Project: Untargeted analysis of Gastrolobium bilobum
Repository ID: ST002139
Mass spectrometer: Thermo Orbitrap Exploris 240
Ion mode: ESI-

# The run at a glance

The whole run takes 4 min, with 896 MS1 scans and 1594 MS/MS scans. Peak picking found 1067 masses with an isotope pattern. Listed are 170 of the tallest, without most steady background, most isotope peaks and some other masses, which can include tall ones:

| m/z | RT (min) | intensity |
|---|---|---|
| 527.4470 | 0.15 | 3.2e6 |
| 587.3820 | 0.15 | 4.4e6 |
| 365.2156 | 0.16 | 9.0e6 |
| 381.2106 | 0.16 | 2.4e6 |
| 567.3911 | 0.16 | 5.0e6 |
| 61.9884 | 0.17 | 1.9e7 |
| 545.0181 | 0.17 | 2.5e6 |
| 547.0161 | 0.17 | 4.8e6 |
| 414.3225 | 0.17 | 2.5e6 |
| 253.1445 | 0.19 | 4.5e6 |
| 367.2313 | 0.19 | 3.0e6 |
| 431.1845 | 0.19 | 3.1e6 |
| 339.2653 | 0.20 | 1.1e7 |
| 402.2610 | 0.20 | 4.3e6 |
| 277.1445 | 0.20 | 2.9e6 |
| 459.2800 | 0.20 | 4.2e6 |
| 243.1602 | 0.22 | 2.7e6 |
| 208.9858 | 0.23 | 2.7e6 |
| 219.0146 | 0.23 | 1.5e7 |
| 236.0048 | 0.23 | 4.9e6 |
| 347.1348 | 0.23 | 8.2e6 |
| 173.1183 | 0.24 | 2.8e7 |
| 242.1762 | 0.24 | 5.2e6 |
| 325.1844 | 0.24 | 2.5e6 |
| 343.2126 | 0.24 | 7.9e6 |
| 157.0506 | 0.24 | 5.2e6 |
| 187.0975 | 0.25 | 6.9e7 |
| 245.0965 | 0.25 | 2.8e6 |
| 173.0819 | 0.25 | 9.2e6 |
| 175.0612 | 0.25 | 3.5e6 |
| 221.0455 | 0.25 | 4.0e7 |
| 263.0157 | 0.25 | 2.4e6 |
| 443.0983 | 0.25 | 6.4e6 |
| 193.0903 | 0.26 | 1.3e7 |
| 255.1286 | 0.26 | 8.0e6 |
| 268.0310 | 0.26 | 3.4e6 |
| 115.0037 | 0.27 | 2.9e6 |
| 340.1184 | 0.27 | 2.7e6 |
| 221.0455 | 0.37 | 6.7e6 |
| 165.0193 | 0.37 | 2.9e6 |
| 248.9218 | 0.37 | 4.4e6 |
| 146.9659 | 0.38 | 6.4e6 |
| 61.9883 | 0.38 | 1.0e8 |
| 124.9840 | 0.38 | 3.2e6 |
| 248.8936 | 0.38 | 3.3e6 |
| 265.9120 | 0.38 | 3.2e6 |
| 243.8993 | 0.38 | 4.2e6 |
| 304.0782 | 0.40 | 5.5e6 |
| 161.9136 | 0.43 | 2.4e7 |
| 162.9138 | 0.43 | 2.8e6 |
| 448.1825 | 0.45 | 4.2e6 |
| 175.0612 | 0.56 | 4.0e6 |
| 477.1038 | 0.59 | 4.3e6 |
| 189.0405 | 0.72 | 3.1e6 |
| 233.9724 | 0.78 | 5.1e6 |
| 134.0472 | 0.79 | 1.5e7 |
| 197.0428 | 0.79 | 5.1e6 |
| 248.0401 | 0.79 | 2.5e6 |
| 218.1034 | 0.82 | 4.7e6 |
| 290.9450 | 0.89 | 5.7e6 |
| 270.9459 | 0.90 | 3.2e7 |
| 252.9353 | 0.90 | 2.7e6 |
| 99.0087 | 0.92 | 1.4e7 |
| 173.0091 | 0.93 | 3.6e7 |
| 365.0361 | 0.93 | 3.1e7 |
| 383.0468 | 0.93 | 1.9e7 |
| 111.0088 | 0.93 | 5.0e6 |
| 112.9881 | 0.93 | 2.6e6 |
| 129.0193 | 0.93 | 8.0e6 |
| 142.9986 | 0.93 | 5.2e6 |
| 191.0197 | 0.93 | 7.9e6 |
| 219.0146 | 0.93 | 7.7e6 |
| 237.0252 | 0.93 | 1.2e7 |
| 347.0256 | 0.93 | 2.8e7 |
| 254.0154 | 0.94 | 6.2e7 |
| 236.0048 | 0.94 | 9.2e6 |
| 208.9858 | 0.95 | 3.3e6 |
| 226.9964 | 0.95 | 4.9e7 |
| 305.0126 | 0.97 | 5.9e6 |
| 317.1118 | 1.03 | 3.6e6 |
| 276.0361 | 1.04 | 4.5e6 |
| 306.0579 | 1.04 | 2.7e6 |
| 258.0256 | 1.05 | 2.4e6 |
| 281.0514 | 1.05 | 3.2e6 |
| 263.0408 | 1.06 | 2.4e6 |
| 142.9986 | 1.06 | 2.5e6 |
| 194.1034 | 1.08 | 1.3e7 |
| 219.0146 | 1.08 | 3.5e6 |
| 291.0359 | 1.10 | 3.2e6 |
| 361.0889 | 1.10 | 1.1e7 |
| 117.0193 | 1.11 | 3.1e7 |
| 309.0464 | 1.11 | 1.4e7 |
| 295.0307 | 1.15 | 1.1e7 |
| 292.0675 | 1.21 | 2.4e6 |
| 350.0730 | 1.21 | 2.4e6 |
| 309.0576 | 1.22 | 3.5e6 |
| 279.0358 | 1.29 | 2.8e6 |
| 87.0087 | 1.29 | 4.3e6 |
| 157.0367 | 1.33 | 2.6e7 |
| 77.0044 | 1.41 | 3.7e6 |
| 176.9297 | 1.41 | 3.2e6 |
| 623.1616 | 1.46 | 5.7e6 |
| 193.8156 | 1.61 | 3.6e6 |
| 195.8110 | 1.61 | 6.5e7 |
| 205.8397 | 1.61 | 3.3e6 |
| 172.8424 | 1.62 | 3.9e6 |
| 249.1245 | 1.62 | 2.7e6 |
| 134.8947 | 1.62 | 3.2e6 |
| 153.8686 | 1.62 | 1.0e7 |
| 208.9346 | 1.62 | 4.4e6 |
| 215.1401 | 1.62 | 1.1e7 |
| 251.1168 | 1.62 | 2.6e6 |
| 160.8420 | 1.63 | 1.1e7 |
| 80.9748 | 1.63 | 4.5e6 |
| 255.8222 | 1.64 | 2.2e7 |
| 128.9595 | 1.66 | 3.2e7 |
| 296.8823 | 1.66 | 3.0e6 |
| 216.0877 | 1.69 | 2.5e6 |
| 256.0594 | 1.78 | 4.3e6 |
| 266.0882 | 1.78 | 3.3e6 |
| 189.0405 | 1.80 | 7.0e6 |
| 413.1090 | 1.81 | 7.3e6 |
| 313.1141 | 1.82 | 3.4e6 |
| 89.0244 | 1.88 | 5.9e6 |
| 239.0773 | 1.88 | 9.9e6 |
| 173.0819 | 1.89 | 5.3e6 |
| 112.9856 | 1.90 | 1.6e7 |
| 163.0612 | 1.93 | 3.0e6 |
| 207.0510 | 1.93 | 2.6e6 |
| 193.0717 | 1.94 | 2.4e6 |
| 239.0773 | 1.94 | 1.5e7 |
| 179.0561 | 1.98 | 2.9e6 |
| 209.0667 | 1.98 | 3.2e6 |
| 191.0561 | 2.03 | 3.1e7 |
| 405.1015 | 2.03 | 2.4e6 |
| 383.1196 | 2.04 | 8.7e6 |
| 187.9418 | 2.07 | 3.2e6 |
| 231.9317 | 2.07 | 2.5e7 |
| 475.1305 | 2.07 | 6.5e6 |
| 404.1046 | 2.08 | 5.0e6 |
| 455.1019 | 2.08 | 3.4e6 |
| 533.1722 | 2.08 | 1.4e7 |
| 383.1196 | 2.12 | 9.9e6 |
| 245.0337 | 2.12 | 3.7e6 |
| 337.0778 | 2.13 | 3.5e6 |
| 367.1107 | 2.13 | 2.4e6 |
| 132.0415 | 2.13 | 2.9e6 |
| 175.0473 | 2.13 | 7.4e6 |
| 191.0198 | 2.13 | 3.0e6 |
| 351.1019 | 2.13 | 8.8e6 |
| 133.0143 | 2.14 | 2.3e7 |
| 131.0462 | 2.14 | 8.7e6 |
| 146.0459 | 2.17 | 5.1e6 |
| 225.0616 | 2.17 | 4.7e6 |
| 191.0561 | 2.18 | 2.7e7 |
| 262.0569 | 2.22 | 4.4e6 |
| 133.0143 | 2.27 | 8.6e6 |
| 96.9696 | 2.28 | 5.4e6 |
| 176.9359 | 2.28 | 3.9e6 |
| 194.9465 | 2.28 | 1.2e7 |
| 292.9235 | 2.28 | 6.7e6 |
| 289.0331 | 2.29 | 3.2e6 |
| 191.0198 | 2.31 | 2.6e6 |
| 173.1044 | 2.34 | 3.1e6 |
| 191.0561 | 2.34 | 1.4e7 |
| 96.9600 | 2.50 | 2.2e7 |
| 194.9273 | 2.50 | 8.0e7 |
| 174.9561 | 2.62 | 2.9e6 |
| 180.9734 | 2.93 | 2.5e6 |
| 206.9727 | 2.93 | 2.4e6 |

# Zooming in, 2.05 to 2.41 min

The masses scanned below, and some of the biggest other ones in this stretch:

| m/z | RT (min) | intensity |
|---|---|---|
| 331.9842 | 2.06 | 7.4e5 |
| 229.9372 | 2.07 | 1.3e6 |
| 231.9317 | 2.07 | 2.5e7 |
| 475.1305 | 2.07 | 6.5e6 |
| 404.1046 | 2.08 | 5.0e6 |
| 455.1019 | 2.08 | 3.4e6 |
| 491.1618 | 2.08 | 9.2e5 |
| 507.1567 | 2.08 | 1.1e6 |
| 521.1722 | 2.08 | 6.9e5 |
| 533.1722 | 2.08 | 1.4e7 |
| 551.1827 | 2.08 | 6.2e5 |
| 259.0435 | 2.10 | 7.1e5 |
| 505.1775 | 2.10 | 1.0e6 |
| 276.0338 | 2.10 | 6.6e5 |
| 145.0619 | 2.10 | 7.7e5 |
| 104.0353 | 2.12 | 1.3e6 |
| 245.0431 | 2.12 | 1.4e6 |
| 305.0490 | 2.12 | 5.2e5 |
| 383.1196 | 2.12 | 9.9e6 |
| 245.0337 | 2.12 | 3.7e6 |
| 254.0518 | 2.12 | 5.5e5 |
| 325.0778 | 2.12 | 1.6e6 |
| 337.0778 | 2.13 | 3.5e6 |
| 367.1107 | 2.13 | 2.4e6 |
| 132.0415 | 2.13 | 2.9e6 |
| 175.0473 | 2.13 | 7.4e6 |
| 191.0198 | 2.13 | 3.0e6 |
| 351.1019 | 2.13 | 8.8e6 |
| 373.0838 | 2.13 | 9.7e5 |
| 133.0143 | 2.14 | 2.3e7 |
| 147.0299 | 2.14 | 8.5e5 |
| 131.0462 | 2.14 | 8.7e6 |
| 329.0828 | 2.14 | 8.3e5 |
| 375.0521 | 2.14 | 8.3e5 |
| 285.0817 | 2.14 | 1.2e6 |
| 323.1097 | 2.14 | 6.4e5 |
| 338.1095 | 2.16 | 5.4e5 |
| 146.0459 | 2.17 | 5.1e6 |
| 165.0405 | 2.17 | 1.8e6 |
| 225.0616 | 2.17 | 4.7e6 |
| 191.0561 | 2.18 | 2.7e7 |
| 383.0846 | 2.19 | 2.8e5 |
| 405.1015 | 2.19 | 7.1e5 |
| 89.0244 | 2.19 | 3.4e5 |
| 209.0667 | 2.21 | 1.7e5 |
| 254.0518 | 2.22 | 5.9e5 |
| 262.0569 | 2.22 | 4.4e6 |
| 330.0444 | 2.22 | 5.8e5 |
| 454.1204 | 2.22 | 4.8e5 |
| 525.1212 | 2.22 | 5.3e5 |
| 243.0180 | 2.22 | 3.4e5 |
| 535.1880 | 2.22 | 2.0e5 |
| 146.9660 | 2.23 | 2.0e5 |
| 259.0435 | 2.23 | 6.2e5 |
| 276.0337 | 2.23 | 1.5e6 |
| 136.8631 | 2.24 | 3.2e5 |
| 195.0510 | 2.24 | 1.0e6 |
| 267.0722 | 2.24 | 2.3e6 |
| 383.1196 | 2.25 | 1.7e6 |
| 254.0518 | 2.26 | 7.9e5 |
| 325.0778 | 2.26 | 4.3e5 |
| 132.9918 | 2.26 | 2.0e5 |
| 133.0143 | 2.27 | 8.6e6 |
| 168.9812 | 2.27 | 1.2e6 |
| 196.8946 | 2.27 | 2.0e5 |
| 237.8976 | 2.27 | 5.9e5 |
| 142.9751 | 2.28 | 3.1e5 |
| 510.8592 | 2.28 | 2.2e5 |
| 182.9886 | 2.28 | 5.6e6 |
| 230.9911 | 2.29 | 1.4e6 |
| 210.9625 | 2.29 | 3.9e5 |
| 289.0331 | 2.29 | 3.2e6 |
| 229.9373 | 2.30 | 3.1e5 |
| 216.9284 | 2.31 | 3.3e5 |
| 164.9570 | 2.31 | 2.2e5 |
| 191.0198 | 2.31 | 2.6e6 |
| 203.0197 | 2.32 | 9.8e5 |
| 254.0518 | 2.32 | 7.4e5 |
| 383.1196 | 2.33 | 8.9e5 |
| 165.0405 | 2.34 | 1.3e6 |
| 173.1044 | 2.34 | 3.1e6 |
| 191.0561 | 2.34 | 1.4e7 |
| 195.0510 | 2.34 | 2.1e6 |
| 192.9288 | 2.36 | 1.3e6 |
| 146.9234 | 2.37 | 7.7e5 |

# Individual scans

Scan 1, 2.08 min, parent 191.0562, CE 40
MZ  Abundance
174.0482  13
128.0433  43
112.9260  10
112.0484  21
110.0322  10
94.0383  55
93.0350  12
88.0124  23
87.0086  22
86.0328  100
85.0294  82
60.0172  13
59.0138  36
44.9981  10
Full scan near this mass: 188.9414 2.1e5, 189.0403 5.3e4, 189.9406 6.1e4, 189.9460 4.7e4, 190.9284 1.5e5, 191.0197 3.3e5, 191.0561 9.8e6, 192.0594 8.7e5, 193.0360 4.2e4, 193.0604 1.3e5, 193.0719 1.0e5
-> Composition C7H11O6-; not identified further. Much of the strong signal is not assigned to this ion.

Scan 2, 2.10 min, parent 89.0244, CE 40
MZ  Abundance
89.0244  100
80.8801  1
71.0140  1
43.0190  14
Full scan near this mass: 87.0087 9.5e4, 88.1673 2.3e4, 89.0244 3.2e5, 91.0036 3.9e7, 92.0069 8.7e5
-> Composition C3H5O3-; not identified further.
Peak assignments:
- 89.0244: C3H5O3- precursor
- 71.0140: C3H3O2- loss of H2O
- 43.0190: C2H3O- loss of CH2O2

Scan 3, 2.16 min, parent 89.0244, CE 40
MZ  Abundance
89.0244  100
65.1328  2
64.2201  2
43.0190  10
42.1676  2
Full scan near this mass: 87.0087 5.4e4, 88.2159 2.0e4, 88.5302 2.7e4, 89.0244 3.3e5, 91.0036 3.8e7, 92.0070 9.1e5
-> Composition C3H5O3-; not identified further. This scan alone may not settle the call.
Peak assignments:
- 89.0244: C3H5O3- precursor
- 43.0190: C2H3O- loss of CH2O2

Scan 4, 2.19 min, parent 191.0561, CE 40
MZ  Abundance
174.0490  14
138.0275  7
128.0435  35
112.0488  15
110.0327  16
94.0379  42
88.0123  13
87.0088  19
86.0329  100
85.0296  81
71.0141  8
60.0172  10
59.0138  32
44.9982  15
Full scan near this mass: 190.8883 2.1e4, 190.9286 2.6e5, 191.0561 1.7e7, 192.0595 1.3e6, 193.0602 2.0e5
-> Composition C7H11O6-; not identified further. Much of the strong signal is not assigned to this ion.

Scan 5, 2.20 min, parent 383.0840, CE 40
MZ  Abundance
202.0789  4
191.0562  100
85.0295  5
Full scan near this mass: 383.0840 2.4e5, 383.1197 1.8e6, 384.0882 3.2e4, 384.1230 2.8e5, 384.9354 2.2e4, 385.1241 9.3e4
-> Ion formula probably C13H19O13-. The spectrum may be mixed.
Peak assignments:
- 191.0562: C7H11O6-
- 85.0295: C4H5O2-

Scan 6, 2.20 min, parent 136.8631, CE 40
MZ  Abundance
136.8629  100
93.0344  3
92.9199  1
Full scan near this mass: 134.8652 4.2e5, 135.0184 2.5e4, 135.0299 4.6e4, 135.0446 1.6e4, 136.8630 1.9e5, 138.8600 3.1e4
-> Reads as inorganic or metal-containing ion. This scan alone may not settle the call.

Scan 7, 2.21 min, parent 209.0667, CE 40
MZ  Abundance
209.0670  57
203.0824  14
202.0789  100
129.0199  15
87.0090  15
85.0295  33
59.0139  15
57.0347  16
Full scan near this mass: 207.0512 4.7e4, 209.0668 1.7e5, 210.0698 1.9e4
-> Composition C7H13O7-; not identified further.

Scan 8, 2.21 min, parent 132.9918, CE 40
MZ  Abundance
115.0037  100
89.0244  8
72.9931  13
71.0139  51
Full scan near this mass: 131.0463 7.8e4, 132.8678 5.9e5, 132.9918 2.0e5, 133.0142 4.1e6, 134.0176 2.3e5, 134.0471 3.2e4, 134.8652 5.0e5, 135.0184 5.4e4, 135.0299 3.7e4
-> Unknown. The spectrum may be mixed.

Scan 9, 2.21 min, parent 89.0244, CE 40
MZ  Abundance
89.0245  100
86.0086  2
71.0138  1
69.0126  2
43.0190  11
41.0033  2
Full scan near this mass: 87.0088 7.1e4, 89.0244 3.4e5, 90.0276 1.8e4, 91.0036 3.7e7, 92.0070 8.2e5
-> Composition C3H5O3-; not identified further.
Peak assignments:
- 89.0245: C3H5O3- precursor
- 71.0138: C3H3O2- loss of H2O
- 43.0190: C2H3O- loss of CH2O2
- 41.0033: C2HO- loss of CH4O2

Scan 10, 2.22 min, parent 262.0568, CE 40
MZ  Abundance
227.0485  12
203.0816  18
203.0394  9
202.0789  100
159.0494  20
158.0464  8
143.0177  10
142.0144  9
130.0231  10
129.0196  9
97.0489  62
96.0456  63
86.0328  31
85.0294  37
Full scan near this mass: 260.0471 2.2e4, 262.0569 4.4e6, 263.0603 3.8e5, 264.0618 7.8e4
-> Composition C9H12NO8-; not identified further. This scan alone may not settle the call. Much of the strong signal is not assigned to this ion.

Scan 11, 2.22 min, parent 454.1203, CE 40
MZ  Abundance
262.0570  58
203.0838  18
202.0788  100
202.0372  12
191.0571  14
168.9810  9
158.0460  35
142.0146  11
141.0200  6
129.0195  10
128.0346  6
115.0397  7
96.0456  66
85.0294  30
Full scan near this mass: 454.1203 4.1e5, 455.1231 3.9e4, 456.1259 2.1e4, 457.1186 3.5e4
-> No annotation.

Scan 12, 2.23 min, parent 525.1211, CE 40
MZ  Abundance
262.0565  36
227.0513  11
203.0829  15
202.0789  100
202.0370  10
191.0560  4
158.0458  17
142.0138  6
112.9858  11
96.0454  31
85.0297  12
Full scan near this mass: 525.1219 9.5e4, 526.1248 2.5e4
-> Comes out with scan 10, and together they fit one molecule, C9H13NO8, as [M-H]- there and [2M-H]- here. Going by this scan only: Not annotated.

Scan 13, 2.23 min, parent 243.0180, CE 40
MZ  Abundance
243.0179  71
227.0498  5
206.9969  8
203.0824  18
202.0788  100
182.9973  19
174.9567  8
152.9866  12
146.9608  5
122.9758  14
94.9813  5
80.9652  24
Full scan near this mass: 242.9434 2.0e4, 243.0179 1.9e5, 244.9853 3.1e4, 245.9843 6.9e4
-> Ion formula probably C6H11O8S-.

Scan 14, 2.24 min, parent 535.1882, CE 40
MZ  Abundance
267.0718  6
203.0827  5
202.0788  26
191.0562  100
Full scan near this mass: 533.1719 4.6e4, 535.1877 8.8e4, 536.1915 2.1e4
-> Formula candidates: C20H31N4O13-, score 0.08.

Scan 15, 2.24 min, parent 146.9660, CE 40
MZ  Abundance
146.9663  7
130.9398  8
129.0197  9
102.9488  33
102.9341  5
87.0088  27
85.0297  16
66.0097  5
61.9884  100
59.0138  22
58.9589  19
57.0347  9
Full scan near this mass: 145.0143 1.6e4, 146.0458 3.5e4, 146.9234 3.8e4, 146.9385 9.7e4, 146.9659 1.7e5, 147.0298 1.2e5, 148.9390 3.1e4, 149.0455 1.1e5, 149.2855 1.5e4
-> Unknown. The spectrum may be mixed.

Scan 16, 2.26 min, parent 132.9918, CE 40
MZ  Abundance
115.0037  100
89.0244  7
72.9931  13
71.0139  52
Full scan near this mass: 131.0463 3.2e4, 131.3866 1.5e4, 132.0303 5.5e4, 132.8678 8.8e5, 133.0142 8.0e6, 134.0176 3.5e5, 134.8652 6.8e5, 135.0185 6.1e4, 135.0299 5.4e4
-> Unassigned. The spectrum may be mixed.

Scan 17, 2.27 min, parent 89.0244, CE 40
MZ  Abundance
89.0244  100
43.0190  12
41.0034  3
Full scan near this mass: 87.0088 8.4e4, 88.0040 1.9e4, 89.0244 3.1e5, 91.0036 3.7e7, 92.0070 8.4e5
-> Composition C3H5O3-; not identified further.
Peak assignments:
- 89.0244: C3H5O3- precursor
- 43.0190: C2H3O- loss of CH2O2
- 41.0034: C2HO- loss of CH4O2

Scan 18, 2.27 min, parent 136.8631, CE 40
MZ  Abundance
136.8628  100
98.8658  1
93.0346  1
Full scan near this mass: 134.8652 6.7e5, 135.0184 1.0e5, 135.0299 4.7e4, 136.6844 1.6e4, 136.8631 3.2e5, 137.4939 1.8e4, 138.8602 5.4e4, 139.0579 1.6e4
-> Reads as inorganic or metal-containing ion. This scan alone may not settle the call.

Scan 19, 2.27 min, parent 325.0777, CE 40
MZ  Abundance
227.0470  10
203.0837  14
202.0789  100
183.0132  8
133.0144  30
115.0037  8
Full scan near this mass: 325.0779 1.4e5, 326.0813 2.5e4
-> Composition C11H17O11-; not identified further. This scan alone may not settle the call. Much of the strong signal is not assigned to this ion.

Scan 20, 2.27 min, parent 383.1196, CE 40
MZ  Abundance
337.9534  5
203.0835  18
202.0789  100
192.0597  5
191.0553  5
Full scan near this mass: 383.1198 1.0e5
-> Composition C14H23O12-; not identified further. This scan alone may not settle the call. Much of the strong signal is not assigned to this ion.

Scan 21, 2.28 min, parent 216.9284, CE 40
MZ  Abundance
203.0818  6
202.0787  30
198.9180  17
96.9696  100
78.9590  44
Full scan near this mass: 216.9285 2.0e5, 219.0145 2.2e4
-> Reads as inorganic or metal-containing ion.

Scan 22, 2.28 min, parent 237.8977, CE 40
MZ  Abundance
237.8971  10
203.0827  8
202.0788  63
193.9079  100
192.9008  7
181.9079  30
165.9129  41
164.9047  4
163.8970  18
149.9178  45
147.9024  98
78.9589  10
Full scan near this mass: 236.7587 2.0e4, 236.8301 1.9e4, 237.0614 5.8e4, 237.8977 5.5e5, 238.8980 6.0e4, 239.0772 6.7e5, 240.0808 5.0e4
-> Reads as inorganic or metal-containing ion.

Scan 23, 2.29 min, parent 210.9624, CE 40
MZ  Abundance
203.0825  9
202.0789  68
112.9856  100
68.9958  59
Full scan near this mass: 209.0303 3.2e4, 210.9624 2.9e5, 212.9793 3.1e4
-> Ion formula probably C2H5NaO8P-. Another ion of the same compound would help confirm this.
Peak assignments:
- 112.9856: C2H2NaO4- loss of H3PO4
- 68.9958: CH2NaO2-

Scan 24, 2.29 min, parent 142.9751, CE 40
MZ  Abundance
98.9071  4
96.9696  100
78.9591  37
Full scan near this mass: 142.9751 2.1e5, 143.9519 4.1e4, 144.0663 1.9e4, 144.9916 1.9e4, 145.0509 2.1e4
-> Composition CH4O6P-; not identified further. Likely class: Organic phosphoric acids and derivatives.
Peak assignments:
- 96.9696: H2O4P- loss of CH2O2
- 78.9591: O3P- loss of CH2O2 + H2O

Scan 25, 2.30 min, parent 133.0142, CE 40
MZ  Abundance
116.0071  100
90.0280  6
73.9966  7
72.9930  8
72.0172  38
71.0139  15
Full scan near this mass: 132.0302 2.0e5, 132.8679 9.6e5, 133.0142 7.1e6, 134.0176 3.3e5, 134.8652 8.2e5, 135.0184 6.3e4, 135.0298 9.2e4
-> Composition C4H5O5-; not identified further. Much of the strong signal is not assigned to this ion.

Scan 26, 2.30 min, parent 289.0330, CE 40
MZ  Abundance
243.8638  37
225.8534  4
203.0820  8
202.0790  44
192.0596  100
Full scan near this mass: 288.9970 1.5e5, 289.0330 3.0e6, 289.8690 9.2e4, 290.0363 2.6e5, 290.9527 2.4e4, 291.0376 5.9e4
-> Composition C7H14O10P-; not identified further. This scan alone may not settle the call. Much of the strong signal is not assigned to this ion.

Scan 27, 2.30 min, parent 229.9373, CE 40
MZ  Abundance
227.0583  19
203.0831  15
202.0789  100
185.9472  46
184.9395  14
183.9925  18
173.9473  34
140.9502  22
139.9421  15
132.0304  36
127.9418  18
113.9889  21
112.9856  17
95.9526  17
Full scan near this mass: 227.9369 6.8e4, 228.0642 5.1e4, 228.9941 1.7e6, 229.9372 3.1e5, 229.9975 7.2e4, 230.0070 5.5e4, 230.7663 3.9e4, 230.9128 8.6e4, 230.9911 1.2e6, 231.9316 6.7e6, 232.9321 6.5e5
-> Neutral losses: CO2 to 185.9472.

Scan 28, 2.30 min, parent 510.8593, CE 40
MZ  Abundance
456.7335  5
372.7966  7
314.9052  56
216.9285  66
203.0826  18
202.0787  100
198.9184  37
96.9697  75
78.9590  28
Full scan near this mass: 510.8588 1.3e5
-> Reads as inorganic or metal-containing ion.

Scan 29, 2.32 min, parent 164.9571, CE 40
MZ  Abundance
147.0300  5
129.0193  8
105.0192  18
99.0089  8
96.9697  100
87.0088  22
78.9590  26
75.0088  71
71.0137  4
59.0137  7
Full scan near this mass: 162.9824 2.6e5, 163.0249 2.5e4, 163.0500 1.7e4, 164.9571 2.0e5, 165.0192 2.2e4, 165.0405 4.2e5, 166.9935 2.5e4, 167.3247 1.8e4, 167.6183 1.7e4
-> Tentatively dihydroxymethyl dihydrogen phosphate, O=P(O)(O)OC(O)O (CH5O6P, [M+Na-2H]-). Another ion of the same compound would help confirm this. The spectrum may be mixed.
Peak assignments:
- 96.9697: H2O4P- loss of CHNaO2
- 78.9590: O3P- loss of CH3NaO3

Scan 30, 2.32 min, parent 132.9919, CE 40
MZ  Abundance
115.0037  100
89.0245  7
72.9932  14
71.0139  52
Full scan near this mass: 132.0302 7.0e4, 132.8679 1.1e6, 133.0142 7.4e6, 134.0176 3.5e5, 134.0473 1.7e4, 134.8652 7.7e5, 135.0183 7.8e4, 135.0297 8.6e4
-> No confident match or formula. The spectrum may be mixed.

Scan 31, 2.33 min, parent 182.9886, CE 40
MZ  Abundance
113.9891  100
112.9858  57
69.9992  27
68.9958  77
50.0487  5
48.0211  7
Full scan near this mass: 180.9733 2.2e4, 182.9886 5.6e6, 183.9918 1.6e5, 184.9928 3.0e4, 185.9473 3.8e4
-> Ion formula probably C3HF6O2-.
Peak assignments:
- 112.9858: C2F3O2- loss of CHF3
- 68.9958: CF3-

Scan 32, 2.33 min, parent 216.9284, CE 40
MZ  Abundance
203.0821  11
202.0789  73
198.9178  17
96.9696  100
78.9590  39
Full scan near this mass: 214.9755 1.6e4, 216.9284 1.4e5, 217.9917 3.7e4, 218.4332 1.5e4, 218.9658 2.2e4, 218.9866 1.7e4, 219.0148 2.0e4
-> Reads as inorganic or metal-containing ion.

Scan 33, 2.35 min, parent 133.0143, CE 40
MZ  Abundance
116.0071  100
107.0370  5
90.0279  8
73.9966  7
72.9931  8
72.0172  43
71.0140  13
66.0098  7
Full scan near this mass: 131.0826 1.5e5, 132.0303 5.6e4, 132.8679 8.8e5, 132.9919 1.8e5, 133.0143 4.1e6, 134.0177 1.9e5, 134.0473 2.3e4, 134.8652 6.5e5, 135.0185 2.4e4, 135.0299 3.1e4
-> Composition C4H5O5-; not identified further. Much of the strong signal is not assigned to this ion.

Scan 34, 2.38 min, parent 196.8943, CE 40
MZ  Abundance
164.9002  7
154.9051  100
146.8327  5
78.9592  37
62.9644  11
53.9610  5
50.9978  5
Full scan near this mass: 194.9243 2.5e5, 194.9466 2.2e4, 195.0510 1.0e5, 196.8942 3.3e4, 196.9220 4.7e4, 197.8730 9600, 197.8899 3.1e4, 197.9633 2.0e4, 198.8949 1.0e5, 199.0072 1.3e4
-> Reads as inorganic or metal-containing ion. The spectrum may be mixed.

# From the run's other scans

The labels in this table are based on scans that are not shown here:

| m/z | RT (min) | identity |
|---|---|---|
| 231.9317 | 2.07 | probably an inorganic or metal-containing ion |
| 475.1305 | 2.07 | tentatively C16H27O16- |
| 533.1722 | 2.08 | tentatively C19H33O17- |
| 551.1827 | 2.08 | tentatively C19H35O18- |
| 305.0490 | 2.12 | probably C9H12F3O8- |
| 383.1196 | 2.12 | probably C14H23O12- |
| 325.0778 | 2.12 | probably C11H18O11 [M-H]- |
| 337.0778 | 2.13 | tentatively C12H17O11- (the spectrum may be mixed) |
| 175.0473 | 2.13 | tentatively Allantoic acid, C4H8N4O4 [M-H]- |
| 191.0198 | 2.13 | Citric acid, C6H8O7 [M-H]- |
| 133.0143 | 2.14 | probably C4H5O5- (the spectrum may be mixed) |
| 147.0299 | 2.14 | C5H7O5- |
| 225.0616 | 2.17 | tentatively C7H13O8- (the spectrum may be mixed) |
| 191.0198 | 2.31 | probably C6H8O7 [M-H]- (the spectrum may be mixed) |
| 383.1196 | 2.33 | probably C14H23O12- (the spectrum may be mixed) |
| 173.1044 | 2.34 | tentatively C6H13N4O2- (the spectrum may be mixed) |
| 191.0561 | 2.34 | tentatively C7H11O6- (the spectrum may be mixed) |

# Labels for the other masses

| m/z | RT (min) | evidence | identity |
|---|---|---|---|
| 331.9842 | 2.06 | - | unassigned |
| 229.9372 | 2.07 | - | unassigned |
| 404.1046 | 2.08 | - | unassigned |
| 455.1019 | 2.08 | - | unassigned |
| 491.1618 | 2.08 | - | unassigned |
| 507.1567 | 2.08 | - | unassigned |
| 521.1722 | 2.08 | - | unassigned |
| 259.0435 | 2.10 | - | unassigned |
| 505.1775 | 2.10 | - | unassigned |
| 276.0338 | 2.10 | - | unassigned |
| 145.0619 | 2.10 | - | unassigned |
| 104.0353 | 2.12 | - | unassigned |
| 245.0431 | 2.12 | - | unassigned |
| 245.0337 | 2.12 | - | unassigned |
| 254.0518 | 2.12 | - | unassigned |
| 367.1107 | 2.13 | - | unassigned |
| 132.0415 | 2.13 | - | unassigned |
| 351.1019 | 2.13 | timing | probably [2M-H]- of the molecule that gives 175.0473 (tentatively Allantoic acid) |
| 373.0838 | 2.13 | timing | probably [2M+Na-2H]- of the molecule that gives 175.0473 (tentatively Allantoic acid) |
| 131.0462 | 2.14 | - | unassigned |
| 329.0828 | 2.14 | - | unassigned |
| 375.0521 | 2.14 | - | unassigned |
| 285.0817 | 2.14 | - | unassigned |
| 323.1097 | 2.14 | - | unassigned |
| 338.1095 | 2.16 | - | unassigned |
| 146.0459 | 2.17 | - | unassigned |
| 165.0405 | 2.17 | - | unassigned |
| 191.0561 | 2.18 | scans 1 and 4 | probably C7H11O6- (the spectrum may be mixed) |
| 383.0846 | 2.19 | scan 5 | tentatively C13H19O13- (the spectrum may be mixed) |
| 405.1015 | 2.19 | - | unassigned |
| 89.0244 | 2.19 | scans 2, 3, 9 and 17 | C3H5O3- |
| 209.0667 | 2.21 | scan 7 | probably C7H13O7- |
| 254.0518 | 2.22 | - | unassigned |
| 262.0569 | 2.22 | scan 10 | probably C9H12NO8- (the spectrum may be mixed), which with 330.0444 and 525.1212 fits [M-H]- of C9H13NO8 |
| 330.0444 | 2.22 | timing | probably [M-H+HCOONa]- of the molecule that gives 262.0569 (C9H13NO8) |
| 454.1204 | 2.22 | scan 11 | unassigned |
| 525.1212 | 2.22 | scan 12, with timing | probably [2M-H]- of the molecule that gives 262.0569 (C9H13NO8) |
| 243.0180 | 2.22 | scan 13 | tentatively C6H11O8S- |
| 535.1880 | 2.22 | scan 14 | unassigned |
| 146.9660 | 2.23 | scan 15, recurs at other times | unassigned (perhaps background, or a peak's tail) |
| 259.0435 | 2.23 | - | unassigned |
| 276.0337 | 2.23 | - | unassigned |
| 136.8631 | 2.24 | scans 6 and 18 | probably an inorganic or metal-containing ion |
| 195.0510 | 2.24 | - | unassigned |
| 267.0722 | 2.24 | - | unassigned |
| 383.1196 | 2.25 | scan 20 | probably C14H23O12- (the spectrum may be mixed) |
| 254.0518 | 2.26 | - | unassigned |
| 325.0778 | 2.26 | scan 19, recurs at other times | probably C11H17O11- (the spectrum may be mixed) (perhaps background, or a peak's tail) |
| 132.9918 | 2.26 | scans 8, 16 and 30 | unassigned |
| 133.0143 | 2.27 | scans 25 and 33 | probably C4H5O5- (the spectrum may be mixed) |
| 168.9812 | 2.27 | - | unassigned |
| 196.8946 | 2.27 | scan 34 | probably an inorganic or metal-containing ion |
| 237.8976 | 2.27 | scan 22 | probably an inorganic or metal-containing ion |
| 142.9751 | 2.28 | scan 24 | CH4O6P- |
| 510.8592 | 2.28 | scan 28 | probably an inorganic or metal-containing ion |
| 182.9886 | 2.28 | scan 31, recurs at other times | tentatively C3HF6O2- (perhaps background, or a peak's tail) |
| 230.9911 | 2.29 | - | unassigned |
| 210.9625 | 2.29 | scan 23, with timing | probably [M-H+HCOONa]- of the molecule that gives 164.9570 (tentatively dihydroxymethyl dihydrogen phosphate) |
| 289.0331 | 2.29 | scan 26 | probably C7H14O10P- (the spectrum may be mixed) |
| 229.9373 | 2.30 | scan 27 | unassigned |
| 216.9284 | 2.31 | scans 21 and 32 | probably an inorganic or metal-containing ion |
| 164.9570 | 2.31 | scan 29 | tentatively dihydroxymethyl dihydrogen phosphate, CH5O6P [M+Na-2H]- (the spectrum may be mixed) |
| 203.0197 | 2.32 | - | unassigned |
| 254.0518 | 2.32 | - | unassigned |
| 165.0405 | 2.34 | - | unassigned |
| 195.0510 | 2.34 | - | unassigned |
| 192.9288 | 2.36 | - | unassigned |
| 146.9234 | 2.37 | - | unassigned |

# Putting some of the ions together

- At 2.13 min, 3 masses probably come from one molecule, tentatively Allantoic acid (C4H8N4O4): 175.0473 [M-H]-, 351.1019 [2M-H]- and 373.0838 [2M+Na-2H]-.
- At 2.22 min, 3 masses probably come from one molecule, C9H13NO8: 262.0569 [M-H]-, 330.0444 [M-H+HCOONa]- and 525.1212 [2M-H]-.
- At 2.31 min, 2 masses probably come from one molecule, tentatively dihydroxymethyl dihydrogen phosphate (CH5O6P): 164.9570 [M+Na-2H]- and 210.9625 [M-H+HCOONa]-.